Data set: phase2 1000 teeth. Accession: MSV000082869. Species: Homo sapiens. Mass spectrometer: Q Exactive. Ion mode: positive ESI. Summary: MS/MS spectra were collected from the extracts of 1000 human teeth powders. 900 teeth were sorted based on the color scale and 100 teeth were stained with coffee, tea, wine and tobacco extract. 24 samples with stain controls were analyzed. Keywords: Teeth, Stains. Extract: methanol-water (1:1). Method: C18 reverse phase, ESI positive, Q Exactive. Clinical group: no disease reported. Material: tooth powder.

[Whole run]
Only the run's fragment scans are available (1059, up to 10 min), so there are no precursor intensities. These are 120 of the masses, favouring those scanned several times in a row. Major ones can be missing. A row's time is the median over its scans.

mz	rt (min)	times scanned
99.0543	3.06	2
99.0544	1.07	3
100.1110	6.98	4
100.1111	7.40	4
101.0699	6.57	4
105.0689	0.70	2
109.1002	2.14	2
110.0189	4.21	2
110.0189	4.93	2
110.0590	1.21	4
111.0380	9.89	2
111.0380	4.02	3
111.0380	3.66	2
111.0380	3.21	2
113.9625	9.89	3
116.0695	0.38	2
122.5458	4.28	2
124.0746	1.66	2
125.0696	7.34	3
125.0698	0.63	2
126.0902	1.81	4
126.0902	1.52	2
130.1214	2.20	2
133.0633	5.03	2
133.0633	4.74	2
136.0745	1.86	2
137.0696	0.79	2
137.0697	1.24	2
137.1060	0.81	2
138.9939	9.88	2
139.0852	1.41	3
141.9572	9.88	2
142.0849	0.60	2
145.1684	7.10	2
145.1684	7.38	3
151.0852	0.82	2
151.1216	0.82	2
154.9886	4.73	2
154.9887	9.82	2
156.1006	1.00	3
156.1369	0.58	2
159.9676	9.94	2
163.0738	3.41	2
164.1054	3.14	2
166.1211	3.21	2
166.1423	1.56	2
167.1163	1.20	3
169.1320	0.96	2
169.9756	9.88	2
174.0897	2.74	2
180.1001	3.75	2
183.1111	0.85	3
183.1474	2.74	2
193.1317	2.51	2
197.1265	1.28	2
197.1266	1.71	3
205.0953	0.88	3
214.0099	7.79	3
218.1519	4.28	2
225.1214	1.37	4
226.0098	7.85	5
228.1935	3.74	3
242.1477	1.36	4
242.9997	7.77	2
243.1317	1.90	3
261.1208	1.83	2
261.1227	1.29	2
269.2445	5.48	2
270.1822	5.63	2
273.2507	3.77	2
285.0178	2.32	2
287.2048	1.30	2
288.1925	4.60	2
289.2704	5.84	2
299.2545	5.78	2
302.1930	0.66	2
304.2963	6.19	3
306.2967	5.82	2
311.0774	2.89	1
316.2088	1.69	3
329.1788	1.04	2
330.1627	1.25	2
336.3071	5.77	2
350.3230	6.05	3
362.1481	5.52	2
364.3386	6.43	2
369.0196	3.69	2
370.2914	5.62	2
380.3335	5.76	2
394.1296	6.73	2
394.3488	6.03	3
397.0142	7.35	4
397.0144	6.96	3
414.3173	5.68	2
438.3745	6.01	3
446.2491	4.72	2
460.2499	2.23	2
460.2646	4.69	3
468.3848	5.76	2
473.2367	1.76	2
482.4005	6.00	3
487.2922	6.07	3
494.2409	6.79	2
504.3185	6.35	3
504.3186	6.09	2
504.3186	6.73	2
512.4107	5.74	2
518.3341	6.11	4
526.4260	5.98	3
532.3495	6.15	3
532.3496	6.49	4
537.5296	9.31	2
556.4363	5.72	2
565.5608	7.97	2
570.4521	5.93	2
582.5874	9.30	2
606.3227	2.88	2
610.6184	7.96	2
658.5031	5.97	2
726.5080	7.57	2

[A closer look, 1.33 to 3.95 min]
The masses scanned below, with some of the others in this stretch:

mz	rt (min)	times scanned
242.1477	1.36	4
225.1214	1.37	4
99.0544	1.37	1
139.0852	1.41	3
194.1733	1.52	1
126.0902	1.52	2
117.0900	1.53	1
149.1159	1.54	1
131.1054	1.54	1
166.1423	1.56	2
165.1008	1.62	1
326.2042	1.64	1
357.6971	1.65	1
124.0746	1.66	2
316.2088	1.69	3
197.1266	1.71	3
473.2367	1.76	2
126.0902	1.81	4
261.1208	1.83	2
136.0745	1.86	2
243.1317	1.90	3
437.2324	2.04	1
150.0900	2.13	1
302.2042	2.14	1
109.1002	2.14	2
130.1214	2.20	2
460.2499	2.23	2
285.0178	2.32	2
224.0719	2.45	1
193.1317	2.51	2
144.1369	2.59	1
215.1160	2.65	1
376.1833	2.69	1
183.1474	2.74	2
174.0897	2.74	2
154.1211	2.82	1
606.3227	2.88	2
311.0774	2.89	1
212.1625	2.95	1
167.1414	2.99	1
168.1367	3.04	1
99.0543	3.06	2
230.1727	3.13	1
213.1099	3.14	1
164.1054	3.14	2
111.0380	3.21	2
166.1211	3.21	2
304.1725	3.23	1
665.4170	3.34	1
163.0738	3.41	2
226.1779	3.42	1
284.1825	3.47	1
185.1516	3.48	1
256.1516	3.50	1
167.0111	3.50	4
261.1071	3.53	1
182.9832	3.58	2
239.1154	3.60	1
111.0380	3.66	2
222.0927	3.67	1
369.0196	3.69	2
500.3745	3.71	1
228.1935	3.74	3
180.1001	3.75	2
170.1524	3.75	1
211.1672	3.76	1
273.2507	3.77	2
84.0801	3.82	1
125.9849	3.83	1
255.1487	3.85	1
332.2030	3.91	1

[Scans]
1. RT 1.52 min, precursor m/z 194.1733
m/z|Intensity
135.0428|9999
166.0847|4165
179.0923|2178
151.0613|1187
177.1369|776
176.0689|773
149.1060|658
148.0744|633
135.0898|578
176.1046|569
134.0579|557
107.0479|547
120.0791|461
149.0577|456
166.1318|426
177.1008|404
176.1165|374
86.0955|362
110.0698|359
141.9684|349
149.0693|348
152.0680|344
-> No annotation.

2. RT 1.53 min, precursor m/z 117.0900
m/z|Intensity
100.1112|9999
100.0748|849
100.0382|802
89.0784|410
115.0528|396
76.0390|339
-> Ion formula probably C6H13O2+. This scan alone may not settle the call. Some main peaks are unassigned, so the spectrum may be mixed.

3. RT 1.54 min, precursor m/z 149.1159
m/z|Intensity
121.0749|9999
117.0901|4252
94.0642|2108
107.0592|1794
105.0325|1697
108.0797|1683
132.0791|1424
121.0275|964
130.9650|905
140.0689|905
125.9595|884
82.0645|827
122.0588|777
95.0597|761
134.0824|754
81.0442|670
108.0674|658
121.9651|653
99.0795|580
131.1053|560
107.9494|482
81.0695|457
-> Mass differences fit CH4O to 117.0901. By mass alone: 131.1053 C7H15O2+, 117.0901 C6H13O2+.

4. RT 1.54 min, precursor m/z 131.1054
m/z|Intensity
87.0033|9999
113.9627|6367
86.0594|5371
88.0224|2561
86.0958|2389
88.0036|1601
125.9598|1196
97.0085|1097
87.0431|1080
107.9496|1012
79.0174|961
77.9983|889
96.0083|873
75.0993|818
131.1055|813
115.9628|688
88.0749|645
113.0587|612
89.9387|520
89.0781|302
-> By mass alone: 88.0749 C4H10NO+, 87.0431 C4H7O2+, 86.0958 C5H12N+, 86.0594 C4H8NO+. Often a marker: 86.0958 (leucine or isoleucine immonium); isomers are possible.

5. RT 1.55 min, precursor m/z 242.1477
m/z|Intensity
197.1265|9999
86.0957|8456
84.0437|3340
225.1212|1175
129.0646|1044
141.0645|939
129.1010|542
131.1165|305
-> Tentatively CC(C)CC1NC(=O)C(CCC(N)=O)NC1=O or a related isomer (C11H19N3O3, [M+H]+). Class: Carboxylic acids and derivatives.
Peak formulas, by exact mass: 84.0437 = C4H6NO+; 86.0957 = C5H12N+; 129.0646 = C5H9N2O2+; 129.1010 = C6H13N2O+; 141.0645 = C6H9N2O2+; 197.1265 = C10H17N2O2+; 225.1212 = C11H17N2O3+

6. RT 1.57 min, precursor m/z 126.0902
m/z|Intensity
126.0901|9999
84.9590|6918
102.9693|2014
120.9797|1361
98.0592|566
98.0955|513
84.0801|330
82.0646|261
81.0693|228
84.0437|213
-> Composition C7H12NO+; not identified further. Some main peaks are unassigned, so the spectrum may be mixed.

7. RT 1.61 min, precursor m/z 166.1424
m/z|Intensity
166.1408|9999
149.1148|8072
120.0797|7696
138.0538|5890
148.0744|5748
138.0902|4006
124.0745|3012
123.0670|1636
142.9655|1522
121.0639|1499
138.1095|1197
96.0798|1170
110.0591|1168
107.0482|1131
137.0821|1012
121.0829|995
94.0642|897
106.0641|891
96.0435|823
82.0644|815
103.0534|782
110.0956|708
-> Ion formula probably C7H20NO3+. This scan alone may not settle the call.

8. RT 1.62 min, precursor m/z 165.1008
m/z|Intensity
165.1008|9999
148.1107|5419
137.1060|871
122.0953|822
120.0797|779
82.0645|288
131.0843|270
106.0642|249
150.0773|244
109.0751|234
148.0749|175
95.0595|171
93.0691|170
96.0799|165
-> Composition C9H13N2O+; not identified further.

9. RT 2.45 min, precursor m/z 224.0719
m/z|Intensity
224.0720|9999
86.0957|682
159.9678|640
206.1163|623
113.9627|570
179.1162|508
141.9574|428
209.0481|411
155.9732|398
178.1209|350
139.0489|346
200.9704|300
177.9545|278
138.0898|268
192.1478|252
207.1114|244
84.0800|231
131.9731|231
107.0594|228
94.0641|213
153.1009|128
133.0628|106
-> By mass alone: 94.0641 C6H8N+, 86.0957 C5H12N+, 84.0800 C5H10N+. Often a marker: 86.0957 (leucine or isoleucine immonium), 84.0800 (lysine or pipecolate immonium); isomers are possible.

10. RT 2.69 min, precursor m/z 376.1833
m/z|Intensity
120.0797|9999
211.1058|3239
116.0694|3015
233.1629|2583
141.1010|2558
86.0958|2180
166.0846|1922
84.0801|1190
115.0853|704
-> Ion formula probably C19H26N3O5+.
Peak formulas, by exact mass: 84.0801 = C5H10N+; 86.0958 = C5H12N+; 115.0853 = C5H11N2O+; 116.0694 = C5H10NO2+; 120.0797 = C8H10N+; 141.1010 = C7H13N2O+; 166.0846 = C9H12NO2+; 211.1058 = C10H15N2O3+; 233.1629 = C14H21N2O+

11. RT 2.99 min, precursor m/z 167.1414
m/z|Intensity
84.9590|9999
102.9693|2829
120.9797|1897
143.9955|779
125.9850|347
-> Composition C11H19O+; not identified further. This scan alone may not settle the call. Some main peaks are unassigned, so the spectrum may be mixed.

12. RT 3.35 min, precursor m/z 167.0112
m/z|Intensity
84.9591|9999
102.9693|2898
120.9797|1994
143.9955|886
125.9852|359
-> Likely inorganic or metal-containing ion.

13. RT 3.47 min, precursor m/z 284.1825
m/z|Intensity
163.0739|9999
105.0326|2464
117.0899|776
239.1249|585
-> Ion formula probably C15H26NO4+. Some main peaks are unassigned, so the spectrum may be mixed.

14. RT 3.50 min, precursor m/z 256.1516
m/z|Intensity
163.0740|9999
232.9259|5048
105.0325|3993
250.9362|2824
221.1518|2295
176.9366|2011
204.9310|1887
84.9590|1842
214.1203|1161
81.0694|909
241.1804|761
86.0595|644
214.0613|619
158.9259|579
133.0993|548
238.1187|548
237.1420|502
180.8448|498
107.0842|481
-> Ion C13H22NO4+, likely [M+NH4]+ of C13H18O4; structure open.

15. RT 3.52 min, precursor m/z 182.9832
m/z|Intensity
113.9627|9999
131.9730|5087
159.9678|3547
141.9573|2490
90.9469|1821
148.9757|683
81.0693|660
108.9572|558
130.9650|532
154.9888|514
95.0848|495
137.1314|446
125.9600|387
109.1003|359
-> Likely inorganic or metal-containing ion.

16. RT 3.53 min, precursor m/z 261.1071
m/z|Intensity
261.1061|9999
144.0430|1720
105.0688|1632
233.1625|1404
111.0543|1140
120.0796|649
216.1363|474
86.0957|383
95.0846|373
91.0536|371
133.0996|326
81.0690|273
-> Elutes with scan 14, and together they fit one molecule, C13H18O4, as [M+NH4]+ there and [M+Na]+ here. Without that clue: By mass alone: 133.0996 C10H13+, 111.0543 C5H7N2O+, 105.0688 C8H9+, 95.0846 C7H11+, 91.0536 C7H7+, 86.0957 C5H12N+, 81.0690 C6H9+. Often a marker: 91.0536 (benzyl or tropylium), 86.0957 (leucine or isoleucine immonium); isomers are possible.

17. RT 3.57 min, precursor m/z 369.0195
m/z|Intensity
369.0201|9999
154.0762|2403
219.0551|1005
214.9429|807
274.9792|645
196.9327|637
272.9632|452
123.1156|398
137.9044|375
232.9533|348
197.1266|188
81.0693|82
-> Likely inorganic or metal-containing ion. This scan alone may not settle the call.

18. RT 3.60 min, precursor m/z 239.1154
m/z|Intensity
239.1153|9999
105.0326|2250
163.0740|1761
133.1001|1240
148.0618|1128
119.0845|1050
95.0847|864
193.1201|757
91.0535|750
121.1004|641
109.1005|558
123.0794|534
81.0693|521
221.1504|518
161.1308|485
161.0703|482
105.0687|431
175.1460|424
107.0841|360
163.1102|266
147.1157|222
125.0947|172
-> Ion C15H15N2O+, likely [M+H]+ of C15H14N2O; structure open.
Peak formulas, by exact mass: 81.0693 = C6H9+; 91.0535 = C7H7+; 95.0847 = C7H11+; 105.0326 = C7H5O+; 105.0687 = C8H9+; 107.0841 = C8H11+; 119.0845 = C9H11+; 123.0794 = C8H11O+; 148.0618 = C8H8N2O+•; 161.0703 = C9H9N2O+; 239.1153 = C15H15N2O+ precursor

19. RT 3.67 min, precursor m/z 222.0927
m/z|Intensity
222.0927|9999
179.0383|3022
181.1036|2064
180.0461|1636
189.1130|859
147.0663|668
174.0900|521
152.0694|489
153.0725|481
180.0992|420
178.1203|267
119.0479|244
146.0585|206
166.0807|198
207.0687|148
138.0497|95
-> Ion C12H16NOS+, likely [M+H]+ of C12H15NOS; structure open.
Peak formulas, by exact mass: 119.0479 = C8H7O+; 146.0585 = C9H8NO+; 147.0663 = C9H9NO+•; 153.0725 = C9H13S+; 174.0900 = C11H12NO+; 178.1203 = C11H16NO+; 179.0383 = C9H9NOS+•; 180.0461 = C9H10NOS+; 189.1130 = C12H15NO+•; 222.0927 = C12H16NOS+ precursor
Structure candidates for C12H15NOS [M+H]+, most likely first: 1-isothiocyanato-4-methoxy-2-methyl-5-propan-2-ylbenzene, COc1cc(C)c(N=C=S)cc1C(C)C: 11%; not listed: 89%

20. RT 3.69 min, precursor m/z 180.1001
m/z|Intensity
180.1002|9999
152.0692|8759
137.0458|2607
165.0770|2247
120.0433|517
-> [M+H]+ of C10H13NO2; best candidate, uncertain: ethyl 4-(methylamino)benzoate, CCOC(=O)c1ccc(NC)cc1. Class: Benzene and substituted derivatives.
Peak formulas, by exact mass: 120.0433 = C7H6NO+; 137.0458 = C7H7NO2+•; 152.0692 = C8H10NO2+; 165.0770 = C9H11NO2+•; 180.1002 = C10H14NO2+ precursor
Structure candidates for C10H13NO2 [M+H]+, most likely first: ethyl 4-(methylamino)benzoate, CCOC(=O)c1ccc(NC)cc1: 54%; not listed: 46%

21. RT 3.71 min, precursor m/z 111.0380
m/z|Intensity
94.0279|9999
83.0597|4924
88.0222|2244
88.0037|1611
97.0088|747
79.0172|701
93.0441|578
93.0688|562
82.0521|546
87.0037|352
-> No confident match or formula.

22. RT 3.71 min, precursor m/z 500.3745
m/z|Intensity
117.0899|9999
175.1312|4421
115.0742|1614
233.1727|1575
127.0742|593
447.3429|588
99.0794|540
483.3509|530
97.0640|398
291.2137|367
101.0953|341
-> [M+NH4]+ of C24H50O9, probably PPG (8), CC(O)COC(C)COC(C)COC(C)COC(C)COC(C)COC(C)COC(C)CO. Class: Organooxygen compounds.
Peak formulas, by exact mass: 99.0794 = C6H11O+; 115.0742 = C6H11O2+; 117.0899 = C6H13O2+; 127.0742 = C7H11O2+; 175.1312 = C9H19O3+; 233.1727 = C12H25O4+
Structure candidates for C24H50O9 [M+NH4]+, most likely first: PPG (8), CC(O)COC(C)COC(C)COC(C)COC(C)COC(C)COC(C)COC(C)CO: 77%; OCCCOCCCOCCCOCCCOCCCOCCCOCCCOCCCO: 5%; CC(O)COC(C)COC(C)COC(C)COCC(C)OCC(C)OCC(C)OCC(C)O: 4%; not listed: 14%

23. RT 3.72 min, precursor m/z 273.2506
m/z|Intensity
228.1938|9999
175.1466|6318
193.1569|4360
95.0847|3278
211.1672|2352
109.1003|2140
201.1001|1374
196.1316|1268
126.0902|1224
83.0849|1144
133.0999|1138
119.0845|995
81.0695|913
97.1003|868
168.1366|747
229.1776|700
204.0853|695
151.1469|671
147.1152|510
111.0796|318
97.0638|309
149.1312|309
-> Mass differences fit C2H7N to 228.1938.

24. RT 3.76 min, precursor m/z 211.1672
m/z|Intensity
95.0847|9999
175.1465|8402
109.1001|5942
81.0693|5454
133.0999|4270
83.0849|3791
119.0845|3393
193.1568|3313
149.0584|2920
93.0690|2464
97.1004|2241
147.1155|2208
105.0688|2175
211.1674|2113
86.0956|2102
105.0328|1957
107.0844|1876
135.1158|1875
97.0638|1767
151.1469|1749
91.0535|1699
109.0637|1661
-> Mass differences fit H2O to 193.1568, 2 H2O to 175.1465, C2H4O2 to 151.1469. By mass alone: 151.1469 C11H19+, 135.1158 C10H15+, 109.1001 C8H13+, 109.0637 C7H9O+, 107.0844 C8H11+, 97.1004 C7H13+, 97.0638 C6H9O+, 95.0847 C7H11+, 93.0690 C7H9+, 83.0849 C6H11+, 81.0693 C6H9+.

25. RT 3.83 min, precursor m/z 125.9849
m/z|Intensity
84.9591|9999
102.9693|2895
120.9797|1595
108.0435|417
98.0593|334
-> Probably not a sample metabolite as such: calcium adduct ion, CaC3H4NO2+.

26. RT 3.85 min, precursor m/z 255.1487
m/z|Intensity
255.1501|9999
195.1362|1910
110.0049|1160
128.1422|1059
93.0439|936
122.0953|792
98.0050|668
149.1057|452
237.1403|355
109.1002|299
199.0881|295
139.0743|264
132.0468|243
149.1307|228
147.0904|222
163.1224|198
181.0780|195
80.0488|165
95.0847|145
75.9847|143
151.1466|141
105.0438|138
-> By mass alone: 151.1466 C11H19+, 149.1307 C11H17+, 149.1057 C9H13N2+, 147.0904 C9H11N2+, 122.0953 C8H12N+, 109.1002 C8H13+, 105.0438 C6H5N2+, 95.0847 C7H11+, 93.0439 C5H5N2+, 80.0488 C5H6N+.

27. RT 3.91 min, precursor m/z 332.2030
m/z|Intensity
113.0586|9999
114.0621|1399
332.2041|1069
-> Ion C16H30NO6+, likely [M+NH4]+ of C16H26O6; structure open. This scan alone may not settle the call.
Peak formulas, by exact mass: 113.0586 = C6H9O2+; 332.2041 = C16H30NO6+ precursor

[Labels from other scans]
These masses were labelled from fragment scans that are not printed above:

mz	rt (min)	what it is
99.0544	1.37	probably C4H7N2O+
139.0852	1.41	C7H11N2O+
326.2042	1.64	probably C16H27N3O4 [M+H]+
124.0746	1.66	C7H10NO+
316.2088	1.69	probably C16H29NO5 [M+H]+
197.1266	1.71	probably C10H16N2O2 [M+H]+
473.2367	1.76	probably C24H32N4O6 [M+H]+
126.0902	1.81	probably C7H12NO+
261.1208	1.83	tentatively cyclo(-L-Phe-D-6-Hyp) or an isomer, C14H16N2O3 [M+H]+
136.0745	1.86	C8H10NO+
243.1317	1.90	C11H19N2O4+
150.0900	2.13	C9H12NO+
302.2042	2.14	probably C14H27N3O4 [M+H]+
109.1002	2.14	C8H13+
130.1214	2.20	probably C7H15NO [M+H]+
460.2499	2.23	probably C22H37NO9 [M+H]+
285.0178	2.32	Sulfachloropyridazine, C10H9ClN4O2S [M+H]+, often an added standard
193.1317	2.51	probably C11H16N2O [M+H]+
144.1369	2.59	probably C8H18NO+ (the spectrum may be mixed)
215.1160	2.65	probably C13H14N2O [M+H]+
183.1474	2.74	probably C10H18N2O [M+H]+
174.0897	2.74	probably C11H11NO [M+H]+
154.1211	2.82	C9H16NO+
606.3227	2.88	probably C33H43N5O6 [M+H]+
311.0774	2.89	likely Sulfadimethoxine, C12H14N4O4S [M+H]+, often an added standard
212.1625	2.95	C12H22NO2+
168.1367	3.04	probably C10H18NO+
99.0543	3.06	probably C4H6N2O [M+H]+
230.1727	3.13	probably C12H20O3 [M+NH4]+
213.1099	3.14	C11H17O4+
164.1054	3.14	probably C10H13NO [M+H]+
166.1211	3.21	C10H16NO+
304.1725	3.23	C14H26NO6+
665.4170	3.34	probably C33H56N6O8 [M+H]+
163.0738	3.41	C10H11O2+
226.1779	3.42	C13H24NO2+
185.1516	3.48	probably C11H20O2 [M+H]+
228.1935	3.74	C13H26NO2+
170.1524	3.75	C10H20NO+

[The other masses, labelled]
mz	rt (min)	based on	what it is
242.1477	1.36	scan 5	tentatively CC(C)CC1NC(=O)C(CCC(N)=O)NC1=O or an isomer, C11H19N3O3 [M+H]+
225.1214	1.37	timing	probably [M+H-NH3]+ of the molecule that gives 242.1477 (tentatively CC(C)CC1NC(=O)C(CCC(N)=O)NC1=O or an isomer)
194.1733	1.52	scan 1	unknown
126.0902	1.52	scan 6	probably C7H12NO+ (the spectrum may be mixed)
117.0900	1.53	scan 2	tentatively C6H13O2+ (the spectrum may be mixed)
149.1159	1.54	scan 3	unknown
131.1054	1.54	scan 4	unknown
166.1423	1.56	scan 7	tentatively C7H20NO3+
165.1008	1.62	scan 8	probably C9H13N2O+
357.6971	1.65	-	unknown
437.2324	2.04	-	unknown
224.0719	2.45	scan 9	unknown
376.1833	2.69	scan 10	tentatively C19H26N3O5+
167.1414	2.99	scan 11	probably C11H19O+ (the spectrum may be mixed)
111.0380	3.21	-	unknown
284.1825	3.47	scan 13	tentatively C15H26NO4+ (the spectrum may be mixed)
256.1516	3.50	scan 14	probably C13H18O4 [M+NH4]+
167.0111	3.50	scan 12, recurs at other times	probably an inorganic or metal-containing ion (perhaps background, or a peak's tail)
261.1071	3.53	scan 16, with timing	probably [M+Na]+ of the molecule that gives 256.1516 (C13H18O4)
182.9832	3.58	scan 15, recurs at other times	probably an inorganic or metal-containing ion (perhaps background, or a peak's tail)
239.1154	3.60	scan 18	probably C15H14N2O [M+H]+
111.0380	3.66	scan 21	unknown
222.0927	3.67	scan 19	probably C12H15NOS [M+H]+
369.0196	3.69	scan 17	probably an inorganic or metal-containing ion
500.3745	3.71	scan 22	likely PPG (8), C24H50O9 [M+NH4]+, usually a lab contaminant
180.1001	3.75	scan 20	tentatively ethyl 4-(methylamino)benzoate, C10H13NO2 [M+H]+
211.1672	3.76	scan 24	unknown
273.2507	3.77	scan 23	unknown
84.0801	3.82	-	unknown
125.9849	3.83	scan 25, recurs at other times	probably a calcium adduct ion (perhaps background, or a peak's tail)
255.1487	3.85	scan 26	unknown
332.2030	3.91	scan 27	probably C16H26O6 [M+NH4]+

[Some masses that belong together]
- At 1.36 min, 2 masses probably come from one molecule, tentatively CC(C)CC1NC(=O)C(CCC(N)=O)NC1=O or an isomer (C11H19N3O3): 242.1477 [M+H]+ and 225.1214 [M+H-NH3]+.
- At 3.50 min, 2 masses probably come from one molecule, C13H18O4: 256.1516 [M+NH4]+ and 261.1071 [M+Na]+.